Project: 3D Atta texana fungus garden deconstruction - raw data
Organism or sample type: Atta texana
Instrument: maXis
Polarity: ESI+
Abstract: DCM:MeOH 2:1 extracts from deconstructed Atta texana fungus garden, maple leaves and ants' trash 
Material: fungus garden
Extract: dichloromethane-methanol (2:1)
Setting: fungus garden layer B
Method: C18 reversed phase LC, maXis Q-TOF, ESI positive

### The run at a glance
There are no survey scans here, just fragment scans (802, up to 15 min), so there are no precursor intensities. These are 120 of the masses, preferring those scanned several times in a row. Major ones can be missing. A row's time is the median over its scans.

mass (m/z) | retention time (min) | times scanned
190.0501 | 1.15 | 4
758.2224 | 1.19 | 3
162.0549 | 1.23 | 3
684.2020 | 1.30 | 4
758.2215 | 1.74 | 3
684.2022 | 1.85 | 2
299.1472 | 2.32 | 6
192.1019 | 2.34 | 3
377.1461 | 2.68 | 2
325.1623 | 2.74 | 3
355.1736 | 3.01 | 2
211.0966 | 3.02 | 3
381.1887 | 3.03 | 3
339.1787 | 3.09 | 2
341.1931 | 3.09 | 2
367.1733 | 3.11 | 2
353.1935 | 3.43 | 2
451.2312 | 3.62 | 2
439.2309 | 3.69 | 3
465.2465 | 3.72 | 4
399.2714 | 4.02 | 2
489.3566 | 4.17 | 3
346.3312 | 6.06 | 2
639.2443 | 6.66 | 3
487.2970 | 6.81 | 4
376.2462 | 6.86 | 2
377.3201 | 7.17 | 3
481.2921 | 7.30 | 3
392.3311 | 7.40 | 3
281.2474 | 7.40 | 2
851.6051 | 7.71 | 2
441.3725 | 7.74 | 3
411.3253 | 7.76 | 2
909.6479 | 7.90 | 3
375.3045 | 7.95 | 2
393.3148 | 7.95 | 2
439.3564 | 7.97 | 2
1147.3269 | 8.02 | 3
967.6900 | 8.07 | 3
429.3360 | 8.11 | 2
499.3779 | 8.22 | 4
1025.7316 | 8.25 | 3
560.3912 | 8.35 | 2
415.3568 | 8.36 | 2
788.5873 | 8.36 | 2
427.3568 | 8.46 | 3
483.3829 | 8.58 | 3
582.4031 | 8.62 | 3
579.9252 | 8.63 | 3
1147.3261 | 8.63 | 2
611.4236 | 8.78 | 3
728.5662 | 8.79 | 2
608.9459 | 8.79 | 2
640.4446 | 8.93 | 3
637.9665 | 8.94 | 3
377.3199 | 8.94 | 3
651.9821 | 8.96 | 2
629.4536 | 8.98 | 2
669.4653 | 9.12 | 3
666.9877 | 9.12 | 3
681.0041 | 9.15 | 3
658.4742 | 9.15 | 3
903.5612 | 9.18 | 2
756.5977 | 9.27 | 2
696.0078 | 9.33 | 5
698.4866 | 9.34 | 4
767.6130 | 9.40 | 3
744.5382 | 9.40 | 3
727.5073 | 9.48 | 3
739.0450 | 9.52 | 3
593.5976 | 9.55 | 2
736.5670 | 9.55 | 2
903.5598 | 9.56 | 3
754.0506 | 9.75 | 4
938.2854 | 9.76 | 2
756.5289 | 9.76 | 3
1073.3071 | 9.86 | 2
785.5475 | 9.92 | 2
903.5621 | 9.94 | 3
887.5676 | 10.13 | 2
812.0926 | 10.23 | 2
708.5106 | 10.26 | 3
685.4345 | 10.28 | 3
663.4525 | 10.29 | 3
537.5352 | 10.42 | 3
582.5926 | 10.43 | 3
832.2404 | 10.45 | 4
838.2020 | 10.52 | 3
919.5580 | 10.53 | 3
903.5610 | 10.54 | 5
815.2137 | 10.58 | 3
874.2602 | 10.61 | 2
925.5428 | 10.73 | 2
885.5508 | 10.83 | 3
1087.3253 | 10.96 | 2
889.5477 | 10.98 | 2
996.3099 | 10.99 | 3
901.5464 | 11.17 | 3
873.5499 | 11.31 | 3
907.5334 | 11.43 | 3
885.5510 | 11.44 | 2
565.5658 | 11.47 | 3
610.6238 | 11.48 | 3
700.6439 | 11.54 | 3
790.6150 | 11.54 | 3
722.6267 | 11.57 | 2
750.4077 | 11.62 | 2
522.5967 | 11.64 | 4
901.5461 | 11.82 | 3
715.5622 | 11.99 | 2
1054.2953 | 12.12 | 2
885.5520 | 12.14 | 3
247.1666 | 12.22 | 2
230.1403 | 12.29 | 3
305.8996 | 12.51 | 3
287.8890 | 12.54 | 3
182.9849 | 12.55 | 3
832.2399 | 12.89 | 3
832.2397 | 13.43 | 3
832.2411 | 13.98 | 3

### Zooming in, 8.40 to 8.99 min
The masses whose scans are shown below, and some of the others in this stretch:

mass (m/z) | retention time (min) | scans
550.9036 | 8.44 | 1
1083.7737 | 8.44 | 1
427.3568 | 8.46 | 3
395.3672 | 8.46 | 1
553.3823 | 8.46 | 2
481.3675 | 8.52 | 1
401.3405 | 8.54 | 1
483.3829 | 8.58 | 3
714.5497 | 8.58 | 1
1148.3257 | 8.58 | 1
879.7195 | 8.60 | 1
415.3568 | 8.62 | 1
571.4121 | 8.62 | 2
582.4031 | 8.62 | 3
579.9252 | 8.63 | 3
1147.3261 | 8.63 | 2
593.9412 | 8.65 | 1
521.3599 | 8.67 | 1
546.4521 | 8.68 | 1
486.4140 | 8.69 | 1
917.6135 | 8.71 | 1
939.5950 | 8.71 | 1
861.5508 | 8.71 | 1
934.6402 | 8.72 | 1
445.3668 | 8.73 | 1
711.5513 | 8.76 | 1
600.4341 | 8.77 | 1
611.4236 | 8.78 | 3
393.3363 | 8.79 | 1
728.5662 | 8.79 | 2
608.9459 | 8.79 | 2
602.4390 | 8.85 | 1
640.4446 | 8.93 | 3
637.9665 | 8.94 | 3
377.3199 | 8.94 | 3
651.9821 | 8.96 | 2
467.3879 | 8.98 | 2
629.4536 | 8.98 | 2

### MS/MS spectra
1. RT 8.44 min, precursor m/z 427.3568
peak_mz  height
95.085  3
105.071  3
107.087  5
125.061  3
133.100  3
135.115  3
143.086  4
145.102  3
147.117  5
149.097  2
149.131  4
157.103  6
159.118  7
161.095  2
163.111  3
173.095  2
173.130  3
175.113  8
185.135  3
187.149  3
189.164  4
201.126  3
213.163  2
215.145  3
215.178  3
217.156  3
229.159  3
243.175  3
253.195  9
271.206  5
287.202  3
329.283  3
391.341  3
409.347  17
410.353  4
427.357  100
Likely formula C29H46O2 ([M+H]+, ion C29H47O2+). (p = 0.77). Likely class: Steroids and steroid derivatives.
Annotated peaks: 95.085 C7H11+; 133.100 C10H13+; 143.086 C11H11+; 145.102 C11H13+; 147.117 C11H15+; 149.097 C10H13O+; 161.095 C11H13O+; 163.111 C11H15O+; 189.164 C14H21+; 213.163 C16H21+; 229.159 C16H21O+; 243.175 C17H23O+; 253.195 C19H25+; 271.206 C19H27O+; 329.283 C23H37O+ (loss of C6H10O); 409.347 C29H45O+ (loss of H2O); 427.357 precursor

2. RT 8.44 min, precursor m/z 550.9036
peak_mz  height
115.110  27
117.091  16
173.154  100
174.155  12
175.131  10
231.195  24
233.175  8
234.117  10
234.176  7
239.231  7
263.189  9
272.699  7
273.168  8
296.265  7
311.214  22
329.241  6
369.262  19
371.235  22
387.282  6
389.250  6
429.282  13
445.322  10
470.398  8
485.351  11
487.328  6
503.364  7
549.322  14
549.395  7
By mass alone: 173.154 C10H21O2+, 117.091 C6H13O2+. No confident formula. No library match.

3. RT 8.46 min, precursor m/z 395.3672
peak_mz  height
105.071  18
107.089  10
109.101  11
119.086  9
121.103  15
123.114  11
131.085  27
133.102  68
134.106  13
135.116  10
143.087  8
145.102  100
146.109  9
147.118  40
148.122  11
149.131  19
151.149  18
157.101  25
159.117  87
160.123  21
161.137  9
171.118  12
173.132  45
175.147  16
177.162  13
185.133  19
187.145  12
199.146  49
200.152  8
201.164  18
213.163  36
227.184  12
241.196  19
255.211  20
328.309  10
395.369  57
Tentative composition C29H47+. (p = 0.88). Likely class: Steroids and steroid derivatives.
Annotated peaks: 109.101 C8H13+; 119.086 C9H11+; 131.085 C10H11+; 133.102 C10H13+; 135.116 C10H15+; 145.102 C11H13+; 151.149 C11H19+; 157.101 C12H13+; 159.117 C12H15+; 171.118 C13H15+; 173.132 C13H17+; 185.133 C14H17+; 201.164 C15H21+; 213.163 C16H21+; 255.211 C19H27+; 395.369 precursor
Structure candidates, most likely first: 0.19 Ikshusterol, CCC(CCC(C)C1CCC2C3C(O)C=C4CC(O)CCC4(C)C3CCC12C)C(C)C as [M+H-2H2O]+; 0.04 Stigmast-4-ene-3,6-diol, CCC(CCC(C)C1CCC2C3CC(O)C4=CC(O)CCC4(C)C3CCC12C)C(C)C as [M+H-2H2O]+; 0.04 CCC(CCC(C)C1CCC2C3C=CC4=CC=CCC4(C)C3CCC12C)C(C)C as [M+H]+; 0.73 not listed

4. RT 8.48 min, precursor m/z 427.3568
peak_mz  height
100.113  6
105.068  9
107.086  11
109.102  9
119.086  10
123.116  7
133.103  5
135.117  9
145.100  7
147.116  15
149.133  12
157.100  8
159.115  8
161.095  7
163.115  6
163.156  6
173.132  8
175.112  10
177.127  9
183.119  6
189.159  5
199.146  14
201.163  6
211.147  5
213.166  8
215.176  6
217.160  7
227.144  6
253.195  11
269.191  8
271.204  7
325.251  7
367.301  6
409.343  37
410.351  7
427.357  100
The ion is C29H47O2+.

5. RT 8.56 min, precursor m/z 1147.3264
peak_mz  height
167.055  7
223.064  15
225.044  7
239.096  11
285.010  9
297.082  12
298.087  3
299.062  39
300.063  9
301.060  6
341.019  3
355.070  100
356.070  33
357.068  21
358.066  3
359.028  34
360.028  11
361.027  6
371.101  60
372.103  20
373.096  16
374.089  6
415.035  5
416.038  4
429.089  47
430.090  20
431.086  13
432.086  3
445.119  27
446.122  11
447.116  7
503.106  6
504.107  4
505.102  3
Likely siloxane background ion. (p = 0.95)

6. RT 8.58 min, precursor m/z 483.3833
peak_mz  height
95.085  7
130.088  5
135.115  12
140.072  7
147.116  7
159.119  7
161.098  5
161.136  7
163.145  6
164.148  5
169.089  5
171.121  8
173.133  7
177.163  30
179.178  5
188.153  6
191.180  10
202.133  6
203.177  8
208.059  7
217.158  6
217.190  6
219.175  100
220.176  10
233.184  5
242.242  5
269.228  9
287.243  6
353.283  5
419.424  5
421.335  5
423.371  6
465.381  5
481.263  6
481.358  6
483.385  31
Tentative composition C32H51O3+. (p = 0.84).
Annotated peaks: 95.085 C7H11+; 147.116 C11H15+; 173.133 C13H17+; 191.180 C14H23+; 217.158 C15H21O+; 219.175 C15H23O+; 353.283 C25H37O+; 483.385 precursor

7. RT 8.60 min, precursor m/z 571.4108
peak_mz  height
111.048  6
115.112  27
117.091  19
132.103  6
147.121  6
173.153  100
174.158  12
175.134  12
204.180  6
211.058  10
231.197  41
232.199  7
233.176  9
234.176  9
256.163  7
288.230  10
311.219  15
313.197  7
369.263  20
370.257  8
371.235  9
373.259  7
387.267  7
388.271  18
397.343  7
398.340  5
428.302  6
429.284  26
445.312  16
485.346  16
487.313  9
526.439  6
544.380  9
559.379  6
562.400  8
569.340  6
By mass alone: 117.091 C6H13O2+, 115.112 C7H15O+. No confident formula. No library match.

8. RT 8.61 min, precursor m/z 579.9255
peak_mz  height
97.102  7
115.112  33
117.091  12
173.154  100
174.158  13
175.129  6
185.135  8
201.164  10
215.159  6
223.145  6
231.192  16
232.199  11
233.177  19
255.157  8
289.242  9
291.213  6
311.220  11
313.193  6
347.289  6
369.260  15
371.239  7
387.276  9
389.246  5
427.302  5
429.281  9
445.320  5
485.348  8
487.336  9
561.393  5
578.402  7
By mass alone: 173.154 C10H21O2+, 117.091 C6H13O2+, 115.112 C7H15O+. No confident formula. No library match.

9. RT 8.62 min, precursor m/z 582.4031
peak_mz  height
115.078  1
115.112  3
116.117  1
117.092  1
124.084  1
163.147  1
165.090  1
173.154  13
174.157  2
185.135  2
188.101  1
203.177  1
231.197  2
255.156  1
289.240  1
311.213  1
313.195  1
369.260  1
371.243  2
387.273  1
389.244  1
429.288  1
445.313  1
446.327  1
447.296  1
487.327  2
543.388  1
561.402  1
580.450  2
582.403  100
By mass alone: 173.154 C10H21O2+, 163.147 C12H19+. No confident formula. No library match.

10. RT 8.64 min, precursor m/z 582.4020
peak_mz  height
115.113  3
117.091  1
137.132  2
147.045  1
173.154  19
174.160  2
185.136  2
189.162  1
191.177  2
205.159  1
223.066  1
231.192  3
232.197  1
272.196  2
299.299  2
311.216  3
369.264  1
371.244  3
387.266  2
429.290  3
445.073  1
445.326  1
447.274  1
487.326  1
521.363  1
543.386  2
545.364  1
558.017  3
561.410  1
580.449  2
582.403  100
By mass alone: 173.154 C10H21O2+, 137.132 C10H17+, 117.091 C6H13O2+. No confident formula. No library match.

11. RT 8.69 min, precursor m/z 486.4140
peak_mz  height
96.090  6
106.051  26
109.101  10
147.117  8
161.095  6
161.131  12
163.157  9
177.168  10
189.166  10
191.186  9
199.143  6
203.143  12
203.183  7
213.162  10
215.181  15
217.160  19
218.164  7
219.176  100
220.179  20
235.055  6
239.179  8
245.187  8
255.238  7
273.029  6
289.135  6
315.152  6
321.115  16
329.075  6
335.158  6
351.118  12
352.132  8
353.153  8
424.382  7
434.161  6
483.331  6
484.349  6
By mass alone: 147.117 C11H15+, 109.101 C8H13+. No confident formula. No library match.

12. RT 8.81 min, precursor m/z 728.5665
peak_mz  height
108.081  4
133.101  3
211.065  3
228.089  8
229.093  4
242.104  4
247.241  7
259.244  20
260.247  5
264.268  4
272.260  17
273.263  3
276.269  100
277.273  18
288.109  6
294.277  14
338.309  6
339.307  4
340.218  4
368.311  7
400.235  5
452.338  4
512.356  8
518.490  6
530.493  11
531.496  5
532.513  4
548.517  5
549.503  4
A weak lead: HexCer 35:2;O3, C41H77NO9, [M+H]+. A better scan would help confirm this. (p = 0.69).
Annotated peaks: 247.241 C18H31+; 276.269 C19H34N+; 288.109 C12H18NO7+; 400.235 C20H34NO7+; 512.356 C28H50NO7+; 530.493 C35H64NO2+; 548.517 C39H66N+

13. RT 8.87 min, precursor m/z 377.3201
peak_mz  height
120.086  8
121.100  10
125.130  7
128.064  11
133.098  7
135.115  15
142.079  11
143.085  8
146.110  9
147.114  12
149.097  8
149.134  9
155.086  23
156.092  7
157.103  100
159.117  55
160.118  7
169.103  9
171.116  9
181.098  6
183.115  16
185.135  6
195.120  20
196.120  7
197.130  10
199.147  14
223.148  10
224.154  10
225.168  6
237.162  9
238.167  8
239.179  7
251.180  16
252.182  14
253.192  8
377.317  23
Tentative composition C28H41+. A better scan would help confirm this. Some main peaks are unassigned, so the spectrum may be mixed.

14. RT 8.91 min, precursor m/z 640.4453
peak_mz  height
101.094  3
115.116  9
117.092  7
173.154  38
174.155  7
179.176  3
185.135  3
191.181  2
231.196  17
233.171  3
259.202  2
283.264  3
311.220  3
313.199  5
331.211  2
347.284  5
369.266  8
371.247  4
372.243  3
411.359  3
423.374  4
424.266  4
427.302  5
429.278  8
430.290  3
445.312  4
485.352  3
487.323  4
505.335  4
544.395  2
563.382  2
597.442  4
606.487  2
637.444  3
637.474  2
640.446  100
Losses from the precursor: HNCO to 597.442. By mass alone: 173.154 C10H21O2+, 117.092 C6H13O2+. No confident formula. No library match.

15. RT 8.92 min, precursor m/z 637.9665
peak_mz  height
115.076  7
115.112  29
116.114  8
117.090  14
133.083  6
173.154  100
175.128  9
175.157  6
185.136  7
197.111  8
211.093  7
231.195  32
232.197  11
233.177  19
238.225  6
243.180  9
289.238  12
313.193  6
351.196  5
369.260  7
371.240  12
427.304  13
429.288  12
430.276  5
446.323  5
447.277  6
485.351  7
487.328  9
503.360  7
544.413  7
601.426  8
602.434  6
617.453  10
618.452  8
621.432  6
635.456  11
By mass alone: 173.154 C10H21O2+, 115.112 C7H15O+. No confident formula. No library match.

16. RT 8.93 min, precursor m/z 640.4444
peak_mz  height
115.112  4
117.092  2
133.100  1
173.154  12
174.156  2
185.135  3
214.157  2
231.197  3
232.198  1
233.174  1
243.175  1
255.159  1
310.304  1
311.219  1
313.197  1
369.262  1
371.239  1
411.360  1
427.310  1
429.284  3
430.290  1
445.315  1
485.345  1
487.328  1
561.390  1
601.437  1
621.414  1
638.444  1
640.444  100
By mass alone: 173.154 C10H21O2+, 117.092 C6H13O2+. No confident formula. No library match.

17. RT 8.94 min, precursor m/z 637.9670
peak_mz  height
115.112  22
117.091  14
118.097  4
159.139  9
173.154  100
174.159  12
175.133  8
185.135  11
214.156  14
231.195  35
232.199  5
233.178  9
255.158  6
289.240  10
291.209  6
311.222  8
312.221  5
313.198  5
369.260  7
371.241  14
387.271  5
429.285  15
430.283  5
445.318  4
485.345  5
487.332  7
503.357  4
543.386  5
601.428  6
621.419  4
By mass alone: 173.154 C10H21O2+, 117.091 C6H13O2+, 115.112 C7H15O+. No confident formula. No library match.

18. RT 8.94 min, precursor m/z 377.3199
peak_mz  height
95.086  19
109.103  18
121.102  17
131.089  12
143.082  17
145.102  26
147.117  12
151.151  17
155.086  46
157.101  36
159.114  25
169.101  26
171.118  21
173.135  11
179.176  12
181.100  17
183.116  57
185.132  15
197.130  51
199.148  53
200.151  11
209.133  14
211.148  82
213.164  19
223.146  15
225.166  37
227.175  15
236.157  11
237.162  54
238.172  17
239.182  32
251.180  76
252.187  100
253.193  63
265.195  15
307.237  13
Tentative composition C28H41+. (p = 0.73).
Annotated peaks: 95.086 C7H11+; 121.102 C9H13+; 145.102 C11H13+; 147.117 C11H15+; 155.086 C12H11+; 157.101 C12H13+; 169.101 C13H13+; 171.118 C13H15+; 181.100 C14H13+; 183.116 C14H15+; 185.132 C14H17+; 199.148 C15H19+; 209.133 C16H17+; 211.148 C16H19+; 213.164 C16H21+; 238.172 C18H22+•; 251.180 C19H23+; 252.187 C19H24+•; 265.195 C20H25+
Structure candidates, most likely first: 0.08 CC(C)C(C)C=CC(C)C1CC=C2C3=C(CCC21C)C1(C)CCC(O)CC1=CC3 as [M+H-H2O]+; 0.07 CC(C)C(C)C=CC(C)C1CCC2C3=CC=C4C=CCCC4(C)C3=CCC21C as [M+H]+; 0.85 not listed

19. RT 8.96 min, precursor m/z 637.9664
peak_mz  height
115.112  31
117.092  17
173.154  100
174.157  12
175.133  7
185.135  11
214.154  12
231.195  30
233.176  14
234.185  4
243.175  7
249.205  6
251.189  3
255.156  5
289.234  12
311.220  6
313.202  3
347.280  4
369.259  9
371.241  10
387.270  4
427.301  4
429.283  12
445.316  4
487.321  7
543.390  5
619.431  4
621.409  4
By mass alone: 173.154 C10H21O2+, 115.112 C7H15O+. No confident formula. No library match.

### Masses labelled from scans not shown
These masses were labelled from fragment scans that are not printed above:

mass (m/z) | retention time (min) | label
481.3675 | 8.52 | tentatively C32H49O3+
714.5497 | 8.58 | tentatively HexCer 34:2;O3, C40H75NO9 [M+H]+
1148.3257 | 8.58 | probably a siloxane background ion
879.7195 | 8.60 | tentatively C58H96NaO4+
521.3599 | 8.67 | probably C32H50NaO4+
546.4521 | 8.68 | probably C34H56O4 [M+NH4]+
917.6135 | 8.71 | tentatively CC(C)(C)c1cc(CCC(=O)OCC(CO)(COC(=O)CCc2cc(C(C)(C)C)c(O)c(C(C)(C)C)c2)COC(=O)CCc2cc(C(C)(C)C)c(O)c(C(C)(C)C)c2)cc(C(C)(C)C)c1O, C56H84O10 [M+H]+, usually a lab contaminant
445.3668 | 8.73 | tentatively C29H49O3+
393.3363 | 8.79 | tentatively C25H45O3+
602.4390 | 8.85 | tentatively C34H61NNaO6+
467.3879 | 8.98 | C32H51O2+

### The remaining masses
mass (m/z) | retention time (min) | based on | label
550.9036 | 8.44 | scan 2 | not assigned
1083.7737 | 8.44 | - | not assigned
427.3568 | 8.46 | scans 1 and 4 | probably C29H46O2 [M+H]+
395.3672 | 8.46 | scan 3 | tentatively C29H47+
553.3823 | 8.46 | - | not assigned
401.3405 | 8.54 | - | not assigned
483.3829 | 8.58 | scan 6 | tentatively C32H51O3+
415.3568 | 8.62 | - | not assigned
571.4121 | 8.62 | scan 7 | not assigned
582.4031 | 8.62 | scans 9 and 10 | not assigned
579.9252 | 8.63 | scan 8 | not assigned
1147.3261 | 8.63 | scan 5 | probably a siloxane background ion
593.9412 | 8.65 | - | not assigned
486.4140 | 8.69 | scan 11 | not assigned
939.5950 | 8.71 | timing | probably [M+Na]+ of the molecule that gives 917.6135 (C56H84O10), usually a lab contaminant
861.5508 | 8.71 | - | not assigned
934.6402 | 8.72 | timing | probably [M+NH4]+ of the molecule that gives 917.6135 (C56H84O10), usually a lab contaminant
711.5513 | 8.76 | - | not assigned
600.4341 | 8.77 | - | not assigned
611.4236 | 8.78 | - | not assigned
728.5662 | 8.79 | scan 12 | tentatively HexCer 35:2;O3, C41H77NO9 [M+H]+
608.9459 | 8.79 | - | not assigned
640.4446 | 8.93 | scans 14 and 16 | not assigned
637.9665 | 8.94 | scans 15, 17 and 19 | not assigned
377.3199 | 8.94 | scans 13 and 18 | tentatively C28H41+ (the spectrum may be mixed)
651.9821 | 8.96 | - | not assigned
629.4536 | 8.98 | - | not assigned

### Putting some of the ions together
- At 8.71 min, 3 masses probably come from one molecule, tentatively CC(C)(C)c1cc(CCC(=O)OCC(CO)(COC(=O)CCc2cc(C(C)(C)C)c(O)c(C(C)(C)C)c2)COC(=O)CCc2cc(C(C)(C)C)c(O)c(C(C)(C)C)c2)cc(C(C)(C)C)c1O (C56H84O10), usually a lab contaminant: 917.6135 [M+H]+, 939.5950 [M+Na]+ and 934.6402 [M+NH4]+.